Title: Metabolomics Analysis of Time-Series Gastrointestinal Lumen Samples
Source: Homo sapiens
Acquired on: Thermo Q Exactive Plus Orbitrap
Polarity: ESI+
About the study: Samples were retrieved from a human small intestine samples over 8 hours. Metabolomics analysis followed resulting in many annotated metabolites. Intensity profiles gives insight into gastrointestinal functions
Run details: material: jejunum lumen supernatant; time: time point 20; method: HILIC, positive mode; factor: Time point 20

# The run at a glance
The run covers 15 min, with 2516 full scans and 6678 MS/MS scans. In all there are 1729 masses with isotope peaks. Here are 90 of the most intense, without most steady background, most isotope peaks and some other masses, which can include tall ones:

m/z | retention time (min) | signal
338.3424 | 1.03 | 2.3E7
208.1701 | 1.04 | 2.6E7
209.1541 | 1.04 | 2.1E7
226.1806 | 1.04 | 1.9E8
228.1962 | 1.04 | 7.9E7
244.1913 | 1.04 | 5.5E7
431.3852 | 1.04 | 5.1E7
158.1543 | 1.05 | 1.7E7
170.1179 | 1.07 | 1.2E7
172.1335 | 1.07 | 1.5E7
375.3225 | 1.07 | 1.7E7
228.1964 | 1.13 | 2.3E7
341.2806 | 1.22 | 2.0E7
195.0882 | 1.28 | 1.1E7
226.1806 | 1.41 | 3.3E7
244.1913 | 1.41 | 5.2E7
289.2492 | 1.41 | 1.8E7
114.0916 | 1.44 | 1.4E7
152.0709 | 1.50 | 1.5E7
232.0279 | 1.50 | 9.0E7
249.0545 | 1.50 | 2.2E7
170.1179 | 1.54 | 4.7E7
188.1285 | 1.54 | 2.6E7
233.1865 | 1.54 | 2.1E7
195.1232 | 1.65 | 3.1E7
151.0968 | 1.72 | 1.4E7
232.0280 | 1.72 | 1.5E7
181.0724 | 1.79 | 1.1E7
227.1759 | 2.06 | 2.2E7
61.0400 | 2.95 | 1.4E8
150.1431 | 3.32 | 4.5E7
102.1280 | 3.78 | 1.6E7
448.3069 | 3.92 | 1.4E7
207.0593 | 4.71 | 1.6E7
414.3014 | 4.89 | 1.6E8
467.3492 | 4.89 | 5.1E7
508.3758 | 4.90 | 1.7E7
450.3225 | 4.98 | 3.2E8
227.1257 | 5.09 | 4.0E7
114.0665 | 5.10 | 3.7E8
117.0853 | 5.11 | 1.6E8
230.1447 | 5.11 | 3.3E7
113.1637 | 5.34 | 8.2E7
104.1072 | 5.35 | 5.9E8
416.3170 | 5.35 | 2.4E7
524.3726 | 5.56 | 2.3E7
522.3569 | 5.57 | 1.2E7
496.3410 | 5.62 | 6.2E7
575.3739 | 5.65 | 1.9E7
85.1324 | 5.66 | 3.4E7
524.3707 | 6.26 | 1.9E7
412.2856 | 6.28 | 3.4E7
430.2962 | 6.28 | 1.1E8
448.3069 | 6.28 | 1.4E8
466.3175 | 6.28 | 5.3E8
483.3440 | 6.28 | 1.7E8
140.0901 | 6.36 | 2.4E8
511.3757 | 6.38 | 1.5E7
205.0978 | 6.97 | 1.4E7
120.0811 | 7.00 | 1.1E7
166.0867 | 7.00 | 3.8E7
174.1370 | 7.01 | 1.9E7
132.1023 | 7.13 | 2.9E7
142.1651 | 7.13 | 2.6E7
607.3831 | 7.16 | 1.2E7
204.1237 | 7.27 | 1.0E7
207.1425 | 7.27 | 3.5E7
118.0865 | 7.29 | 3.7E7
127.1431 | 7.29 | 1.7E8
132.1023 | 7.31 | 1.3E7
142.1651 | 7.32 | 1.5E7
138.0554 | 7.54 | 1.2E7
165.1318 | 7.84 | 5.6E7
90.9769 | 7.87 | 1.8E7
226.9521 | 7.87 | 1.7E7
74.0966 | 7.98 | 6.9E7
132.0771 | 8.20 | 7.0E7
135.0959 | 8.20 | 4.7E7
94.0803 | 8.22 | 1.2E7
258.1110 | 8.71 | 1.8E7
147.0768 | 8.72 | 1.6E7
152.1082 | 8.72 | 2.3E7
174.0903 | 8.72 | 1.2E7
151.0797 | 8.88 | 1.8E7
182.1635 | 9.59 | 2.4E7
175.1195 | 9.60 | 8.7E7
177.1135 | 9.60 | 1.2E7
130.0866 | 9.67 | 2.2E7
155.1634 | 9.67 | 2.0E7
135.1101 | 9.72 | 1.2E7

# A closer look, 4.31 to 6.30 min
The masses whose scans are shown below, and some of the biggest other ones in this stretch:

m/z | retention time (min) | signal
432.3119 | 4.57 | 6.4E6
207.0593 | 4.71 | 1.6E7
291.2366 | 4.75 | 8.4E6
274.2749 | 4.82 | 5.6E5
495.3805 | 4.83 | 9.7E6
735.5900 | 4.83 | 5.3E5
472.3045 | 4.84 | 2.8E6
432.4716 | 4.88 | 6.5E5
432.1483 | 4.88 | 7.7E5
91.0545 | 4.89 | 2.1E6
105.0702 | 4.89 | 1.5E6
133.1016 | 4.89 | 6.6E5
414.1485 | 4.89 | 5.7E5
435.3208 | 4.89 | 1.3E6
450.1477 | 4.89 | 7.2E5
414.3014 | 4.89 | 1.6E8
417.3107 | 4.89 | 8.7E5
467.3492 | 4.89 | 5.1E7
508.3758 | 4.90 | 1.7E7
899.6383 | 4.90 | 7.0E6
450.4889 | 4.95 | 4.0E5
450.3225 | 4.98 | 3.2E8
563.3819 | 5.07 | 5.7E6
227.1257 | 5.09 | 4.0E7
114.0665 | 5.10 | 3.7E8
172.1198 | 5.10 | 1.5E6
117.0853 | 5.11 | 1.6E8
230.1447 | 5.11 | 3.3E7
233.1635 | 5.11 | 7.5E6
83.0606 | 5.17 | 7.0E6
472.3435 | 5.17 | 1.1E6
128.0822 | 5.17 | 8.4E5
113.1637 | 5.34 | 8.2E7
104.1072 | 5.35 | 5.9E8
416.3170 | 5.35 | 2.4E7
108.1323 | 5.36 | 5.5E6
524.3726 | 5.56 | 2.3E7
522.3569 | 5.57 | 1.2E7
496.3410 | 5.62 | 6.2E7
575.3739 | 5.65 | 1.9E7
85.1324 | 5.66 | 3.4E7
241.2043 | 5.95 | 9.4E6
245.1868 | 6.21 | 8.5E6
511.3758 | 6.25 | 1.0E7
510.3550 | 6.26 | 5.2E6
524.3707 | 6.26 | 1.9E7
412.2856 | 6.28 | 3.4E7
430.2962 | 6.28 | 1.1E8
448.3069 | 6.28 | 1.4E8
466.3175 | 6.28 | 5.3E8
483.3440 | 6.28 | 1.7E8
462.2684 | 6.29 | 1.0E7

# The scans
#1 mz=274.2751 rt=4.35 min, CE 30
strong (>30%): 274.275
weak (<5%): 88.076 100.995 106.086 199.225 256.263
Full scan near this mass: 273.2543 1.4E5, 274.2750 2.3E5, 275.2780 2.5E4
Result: The ion is C16H36NO2+. Confidence 1.00.
Peaks:
- 274.275: C16H36NO2+ (precursor)
- 256.263: C16H34NO+ loss of H2O
- 106.086: C4H12NO2+
- 88.076: C4H10NO+

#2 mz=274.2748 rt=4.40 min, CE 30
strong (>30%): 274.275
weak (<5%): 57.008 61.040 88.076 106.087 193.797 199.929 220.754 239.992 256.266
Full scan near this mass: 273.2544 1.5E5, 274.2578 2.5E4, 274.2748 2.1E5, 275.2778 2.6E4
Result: Tentatively Lauryldiethanolamine, CCCCCCCCCCCCN(CCO)CCO or a related isomer (C16H35NO2, [M+H]+).

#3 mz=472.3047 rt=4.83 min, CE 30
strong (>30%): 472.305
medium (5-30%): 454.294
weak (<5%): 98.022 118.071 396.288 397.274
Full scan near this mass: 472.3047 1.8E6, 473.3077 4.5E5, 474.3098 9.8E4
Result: [M+Na]+ of C26H43NO5; best candidate, uncertain: glycodeoxycholic acid, CC(CCC(=O)NCC(=O)O)C1CCC2C3CCC4CC(O)CCC4(C)C3CC(O)C12C. Confidence 0.55.
Chance of each structure for C26H43NO5 [M+Na]+:
- 55% glycodeoxycholic acid, CC(CCC(=O)NCC(=O)O)C1CCC2C3CCC4CC(O)CCC4(C)C3CC(O)C12C
- 7% Glycoursodeoxycholic acid, CC(CCC(=O)NCC(=O)O)C1CCC2C3C(O)CC4CC(O)CCC4(C)C3CCC12C
- 4% Glycohyodeoxycholic acid, CC(CCC(=O)NCC(=O)O)C1CCC2C3CC(O)C4CC(O)CCC4(C)C3CCC12C
- 34% something else
Peaks:
- 472.305: C26H43NNaO5+ (precursor)
- 454.294: C26H41NNaO4+ loss of H2O
- 397.274: C26H37O3+
- 396.288: C24H39NNaO2+ loss of C2H4O3
- 98.022: C2H5NNaO2+

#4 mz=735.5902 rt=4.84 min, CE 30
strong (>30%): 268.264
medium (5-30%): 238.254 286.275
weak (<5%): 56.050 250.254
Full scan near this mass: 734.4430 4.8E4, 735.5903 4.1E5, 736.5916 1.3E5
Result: Ranked ion formulas (unconfirmed): C43H79N2O7+ 0.88. Assuming C43H79N2O7+: fragments: 286.275 C17H36NO2+, 268.264 C17H34NO+, 238.254 C16H32N+. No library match.

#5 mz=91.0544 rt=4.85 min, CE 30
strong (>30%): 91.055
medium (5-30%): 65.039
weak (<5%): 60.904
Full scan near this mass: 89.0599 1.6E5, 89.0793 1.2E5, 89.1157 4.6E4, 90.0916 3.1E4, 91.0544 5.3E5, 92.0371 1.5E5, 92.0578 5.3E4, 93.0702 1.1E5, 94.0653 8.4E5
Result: The ion is C7H7+. This scan alone may not settle the call. Confidence 0.93.
Peaks:
- 91.055: C7H7+ (precursor)
- 65.039: C5H5+ loss of C2H2

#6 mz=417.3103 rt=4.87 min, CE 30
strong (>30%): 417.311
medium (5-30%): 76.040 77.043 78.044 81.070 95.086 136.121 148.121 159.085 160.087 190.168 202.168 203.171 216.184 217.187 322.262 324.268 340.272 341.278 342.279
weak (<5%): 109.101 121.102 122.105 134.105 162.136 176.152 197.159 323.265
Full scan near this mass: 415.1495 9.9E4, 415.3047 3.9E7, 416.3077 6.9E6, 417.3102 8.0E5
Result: Neutral losses: C2H5NO2 to 342.279. Low-mass fragments fit 160.087 C9H10N3+, 121.102 C9H13+, 109.101 C8H13+, 95.086 C7H11+, 81.070 C6H9+, 76.040 C2H6NO2+. Formula: undetermined. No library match.

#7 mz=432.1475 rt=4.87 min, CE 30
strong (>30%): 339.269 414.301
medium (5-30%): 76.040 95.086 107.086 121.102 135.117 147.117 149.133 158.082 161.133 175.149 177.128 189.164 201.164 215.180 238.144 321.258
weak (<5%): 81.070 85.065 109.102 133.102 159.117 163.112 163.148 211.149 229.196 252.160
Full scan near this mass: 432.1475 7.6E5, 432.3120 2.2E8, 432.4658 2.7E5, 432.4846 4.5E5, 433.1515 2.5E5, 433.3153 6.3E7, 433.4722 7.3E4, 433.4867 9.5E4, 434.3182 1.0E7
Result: Low-mass fragments fit 161.133 C12H17+, 158.082 C7H12NO3+, 149.133 C11H17+, 147.117 C11H15+, 135.117 C10H15+, 121.102 C9H13+, 107.086 C8H11+, 95.086 C7H11+, 76.040 C2H6NO2+. Formula: undetermined. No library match. The spectrum may be mixed.

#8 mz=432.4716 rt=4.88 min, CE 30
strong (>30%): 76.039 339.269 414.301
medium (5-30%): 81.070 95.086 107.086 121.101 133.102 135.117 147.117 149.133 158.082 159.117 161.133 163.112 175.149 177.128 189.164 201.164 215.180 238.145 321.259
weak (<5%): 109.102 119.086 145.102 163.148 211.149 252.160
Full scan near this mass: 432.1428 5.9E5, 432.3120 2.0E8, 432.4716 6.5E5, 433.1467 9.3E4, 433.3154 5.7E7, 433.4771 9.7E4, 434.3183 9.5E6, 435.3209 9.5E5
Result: Low-mass fragments fit 163.112 C11H15O+, 161.133 C12H17+, 159.117 C12H15+, 158.082 C7H12NO3+, 149.133 C11H17+, 147.117 C11H15+, 135.117 C10H15+, 133.102 C10H13+, 121.101 C9H13+, 107.086 C8H11+, 95.086 C7H11+, 81.070 C6H9+, 76.039 C2H6NO2+. Formula: undetermined. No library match. The spectrum may be mixed.

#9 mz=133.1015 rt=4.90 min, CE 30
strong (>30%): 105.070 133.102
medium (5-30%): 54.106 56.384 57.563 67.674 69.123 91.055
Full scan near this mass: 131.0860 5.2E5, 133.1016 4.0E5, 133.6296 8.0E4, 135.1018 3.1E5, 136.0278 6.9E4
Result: The ion is C10H13+. Confidence 1.00.
Chance of each structure for C10H14O [M+H-H2O]+:
- 16% Cuminyl alcohol, CC(C)c1ccc(CO)cc1
- 4% 2-Methyl-1-phenylpropan-2-ol, CC(C)(O)Cc1ccccc1
- 80% something else
Peaks:
- 133.102: C10H13+ (precursor)
- 105.070: C8H9+ loss of C2H4
- 91.055: C7H7+ loss of C3H6

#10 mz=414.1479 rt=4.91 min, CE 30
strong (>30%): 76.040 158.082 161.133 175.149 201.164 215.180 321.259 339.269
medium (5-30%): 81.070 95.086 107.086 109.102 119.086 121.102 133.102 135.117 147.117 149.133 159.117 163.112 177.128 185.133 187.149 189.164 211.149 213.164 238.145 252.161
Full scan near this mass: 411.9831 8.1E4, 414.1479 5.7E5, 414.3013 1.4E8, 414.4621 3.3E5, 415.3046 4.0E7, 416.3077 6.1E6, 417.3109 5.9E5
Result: Low-mass fragments fit 163.112 C11H15O+, 161.133 C12H17+, 159.117 C12H15+, 158.082 C7H12NO3+, 149.133 C11H17+, 147.117 C11H15+, 135.117 C10H15+, 133.102 C10H13+, 121.102 C9H13+, 119.086 C9H11+, 109.102 C8H13+, 107.086 C8H11+, 95.086 C7H11+, 81.070 C6H9+, 76.040 C2H6NO2+. Formula: undetermined. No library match. The spectrum may be mixed.

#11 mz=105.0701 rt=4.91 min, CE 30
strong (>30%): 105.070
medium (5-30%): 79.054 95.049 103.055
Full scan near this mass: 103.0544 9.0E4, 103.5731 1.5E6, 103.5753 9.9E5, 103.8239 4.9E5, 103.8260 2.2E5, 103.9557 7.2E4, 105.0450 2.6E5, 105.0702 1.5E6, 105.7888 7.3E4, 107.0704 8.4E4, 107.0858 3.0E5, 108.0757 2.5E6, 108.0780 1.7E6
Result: The ion is C8H9+.

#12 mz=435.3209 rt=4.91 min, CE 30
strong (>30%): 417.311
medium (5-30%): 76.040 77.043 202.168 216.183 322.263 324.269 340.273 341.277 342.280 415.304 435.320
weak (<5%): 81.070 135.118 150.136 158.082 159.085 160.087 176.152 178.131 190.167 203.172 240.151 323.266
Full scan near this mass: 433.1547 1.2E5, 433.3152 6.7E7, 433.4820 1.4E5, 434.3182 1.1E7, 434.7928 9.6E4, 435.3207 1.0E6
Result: Neutral losses: H2O to 417.311. Low-mass fragments fit 76.040 C2H6NO2+. Ranked ion formulas (unconfirmed): C23H44N2NaO4+ 0.18. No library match.

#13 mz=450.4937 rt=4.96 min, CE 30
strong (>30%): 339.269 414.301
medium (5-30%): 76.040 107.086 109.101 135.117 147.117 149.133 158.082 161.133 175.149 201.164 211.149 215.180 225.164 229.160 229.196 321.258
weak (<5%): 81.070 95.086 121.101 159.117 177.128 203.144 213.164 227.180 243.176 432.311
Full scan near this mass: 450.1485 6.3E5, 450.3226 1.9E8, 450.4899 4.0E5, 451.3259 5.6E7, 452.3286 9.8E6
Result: Low-mass fragments fit 161.133 C12H17+, 158.082 C7H12NO3+, 149.133 C11H17+, 147.117 C11H15+, 135.117 C10H15+, 109.101 C8H13+, 107.086 C8H11+, 76.040 C2H6NO2+. Formula: undetermined. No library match. The spectrum may be mixed.

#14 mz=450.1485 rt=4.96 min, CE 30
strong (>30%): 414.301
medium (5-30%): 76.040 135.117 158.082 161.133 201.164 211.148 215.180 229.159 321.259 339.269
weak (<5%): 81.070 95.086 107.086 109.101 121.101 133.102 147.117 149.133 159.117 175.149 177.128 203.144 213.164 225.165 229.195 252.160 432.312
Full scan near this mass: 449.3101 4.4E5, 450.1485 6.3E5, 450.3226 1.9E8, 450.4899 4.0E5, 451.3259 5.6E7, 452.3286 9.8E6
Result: Low-mass fragments fit 161.133 C12H17+, 158.082 C7H12NO3+, 135.117 C10H15+, 76.040 C2H6NO2+. Formula: undetermined. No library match. The spectrum may be mixed.

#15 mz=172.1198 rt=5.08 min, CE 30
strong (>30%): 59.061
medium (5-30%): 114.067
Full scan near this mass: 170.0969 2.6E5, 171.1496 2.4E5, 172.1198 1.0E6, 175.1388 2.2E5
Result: Tentative composition C6H14N5O+. Confidence 0.70.
Peaks:
- 114.067: C4H8N3O+ loss of C2H6N2
- 59.061: C2H7N2+

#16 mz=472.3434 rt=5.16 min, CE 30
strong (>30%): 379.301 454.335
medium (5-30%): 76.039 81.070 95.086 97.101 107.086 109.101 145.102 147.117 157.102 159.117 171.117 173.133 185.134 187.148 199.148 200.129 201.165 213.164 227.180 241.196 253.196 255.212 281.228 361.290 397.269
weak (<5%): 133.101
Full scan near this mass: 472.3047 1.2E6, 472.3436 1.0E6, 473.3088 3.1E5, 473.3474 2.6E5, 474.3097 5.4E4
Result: Ion C29H46NO4+, likely [M+H-2H2O]+ of C29H49NO6; structure open. Confidence 0.71. The spectrum may be mixed.
Peaks:
- 379.301: C27H39O+ loss of C2H7NO3
- 361.290: C27H37+
- 281.228: C21H29+
- 255.212: C19H27+
- 253.196: C19H25+
- 241.196: C18H25+
- 227.180: C17H23+
- 213.164: C16H21+
- 201.165: C15H21+
- 200.129: C10H18NO3+
- 199.148: C15H19+
- 187.148: C14H19+
- 185.134: C14H17+
- 173.133: C13H17+
- 171.117: C13H15+
- 159.117: C12H15+
- 157.102: C12H13+
- 147.117: C11H15+
- 145.102: C11H13+
- 133.101: C10H13+
- 109.101: C8H13+
- 107.086: C8H11+
- 97.101: C7H13+
- 95.086: C7H11+
- 81.070: C6H9+
- 76.039: C2H6NO2+

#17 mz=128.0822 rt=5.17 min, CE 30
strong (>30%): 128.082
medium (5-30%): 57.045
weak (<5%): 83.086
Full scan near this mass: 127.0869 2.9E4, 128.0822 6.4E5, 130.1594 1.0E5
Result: Ion C5H10N3O+, likely [M+H]+ of C5H9N3O; structure open. Confidence 0.88.
Peaks:
- 128.082: C5H10N3O+ (precursor)
- 57.045: C2H5N2+ loss of C3H5NO

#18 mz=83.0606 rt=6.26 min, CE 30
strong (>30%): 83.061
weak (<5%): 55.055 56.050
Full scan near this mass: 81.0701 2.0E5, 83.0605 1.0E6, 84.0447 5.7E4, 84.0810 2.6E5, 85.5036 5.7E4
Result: Ion C4H7N2+, likely [M+H]+ of C4H6N2; structure open. Confidence 0.93.
Chance of each structure for C4H6N2 [M+H]+:
- 35% Fomepizole, Cc1cn[nH]c1
- 5% 4-methylimidazole, Cc1cnc[nH]1
- 4% N-methylpyrazole, Cn1cccn1
- 3% 5-methyl-1H-pyrazole, Cc1ccn[nH]1
- 3% 1-Methylimidazole, Cn1ccnc1
- 50% something else
Peaks:
- 83.061: C4H7N2+ (precursor)
- 56.050: C3H6N+ loss of HCN

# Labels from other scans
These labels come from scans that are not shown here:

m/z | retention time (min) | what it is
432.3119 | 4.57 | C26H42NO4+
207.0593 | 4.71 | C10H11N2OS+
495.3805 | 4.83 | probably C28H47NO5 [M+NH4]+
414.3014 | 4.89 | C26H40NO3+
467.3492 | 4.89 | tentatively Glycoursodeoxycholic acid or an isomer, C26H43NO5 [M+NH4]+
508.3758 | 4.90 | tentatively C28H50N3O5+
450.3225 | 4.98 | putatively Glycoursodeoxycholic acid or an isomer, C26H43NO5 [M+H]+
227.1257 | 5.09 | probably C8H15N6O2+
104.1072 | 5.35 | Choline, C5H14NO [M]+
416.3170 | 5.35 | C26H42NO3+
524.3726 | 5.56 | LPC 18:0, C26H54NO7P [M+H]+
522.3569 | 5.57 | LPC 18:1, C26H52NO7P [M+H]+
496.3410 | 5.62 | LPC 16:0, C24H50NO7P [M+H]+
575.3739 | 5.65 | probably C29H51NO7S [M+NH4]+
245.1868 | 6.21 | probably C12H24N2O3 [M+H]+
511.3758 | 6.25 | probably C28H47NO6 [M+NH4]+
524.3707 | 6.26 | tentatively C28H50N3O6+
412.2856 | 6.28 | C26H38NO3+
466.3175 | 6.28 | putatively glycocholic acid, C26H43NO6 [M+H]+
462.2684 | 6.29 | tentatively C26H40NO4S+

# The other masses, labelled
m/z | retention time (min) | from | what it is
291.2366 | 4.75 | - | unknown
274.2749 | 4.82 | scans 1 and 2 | tentatively Lauryldiethanolamine or an isomer, C16H35NO2 [M+H]+, usually a lab contaminant
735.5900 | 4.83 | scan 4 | unknown
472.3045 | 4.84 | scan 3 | tentatively glycodeoxycholic acid, C26H43NO5 [M+Na]+
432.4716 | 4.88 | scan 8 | unknown
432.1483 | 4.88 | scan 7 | unknown
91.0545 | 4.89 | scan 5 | probably C7H7+
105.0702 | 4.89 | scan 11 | probably C8H9+
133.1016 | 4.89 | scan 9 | C10H13+
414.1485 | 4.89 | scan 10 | unknown
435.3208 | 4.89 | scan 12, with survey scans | probably an isotope peak of 432.3120
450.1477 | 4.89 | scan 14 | unknown
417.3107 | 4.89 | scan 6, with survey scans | probably an isotope peak of 414.3014
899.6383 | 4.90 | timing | probably [2M+H]+ of the molecule that gives 467.3492 (tentatively Glycoursodeoxycholic acid or an isomer)
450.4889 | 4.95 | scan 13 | unknown
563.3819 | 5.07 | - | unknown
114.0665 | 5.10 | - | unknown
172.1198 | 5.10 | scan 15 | tentatively C6H14N5O+
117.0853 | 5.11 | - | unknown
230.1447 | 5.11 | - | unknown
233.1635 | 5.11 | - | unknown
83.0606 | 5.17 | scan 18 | probably C4H6N2 [M+H]+
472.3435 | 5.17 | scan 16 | probably C29H49NO6 [M+H-2H2O]+ (the spectrum may be mixed)
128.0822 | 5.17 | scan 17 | probably C5H9N3O [M+H]+
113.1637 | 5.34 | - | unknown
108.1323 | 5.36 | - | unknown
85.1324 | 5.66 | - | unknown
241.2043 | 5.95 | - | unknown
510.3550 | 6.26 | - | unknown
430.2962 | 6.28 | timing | probably [M+H-2H2O]+ of the molecule that gives 466.3175 (putatively glycocholic acid)
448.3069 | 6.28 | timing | probably [M+H-H2O]+ of the molecule that gives 466.3175 (putatively glycocholic acid)
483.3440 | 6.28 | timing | probably [M+NH4]+ of the molecule that gives 466.3175 (putatively glycocholic acid)

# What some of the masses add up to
- At 4.89 min, 2 masses probably come from one molecule, tentatively Glycoursodeoxycholic acid or an isomer (C26H43NO5): 467.3492 [M+NH4]+ and 899.6383 [2M+H]+.
- At 6.28 min, 4 masses probably come from one molecule, putatively glycocholic acid (C26H43NO6): 466.3175 [M+H]+, 483.3440 [M+NH4]+, 448.3069 [M+H-H2O]+ and 430.2962 [M+H-2H2O]+.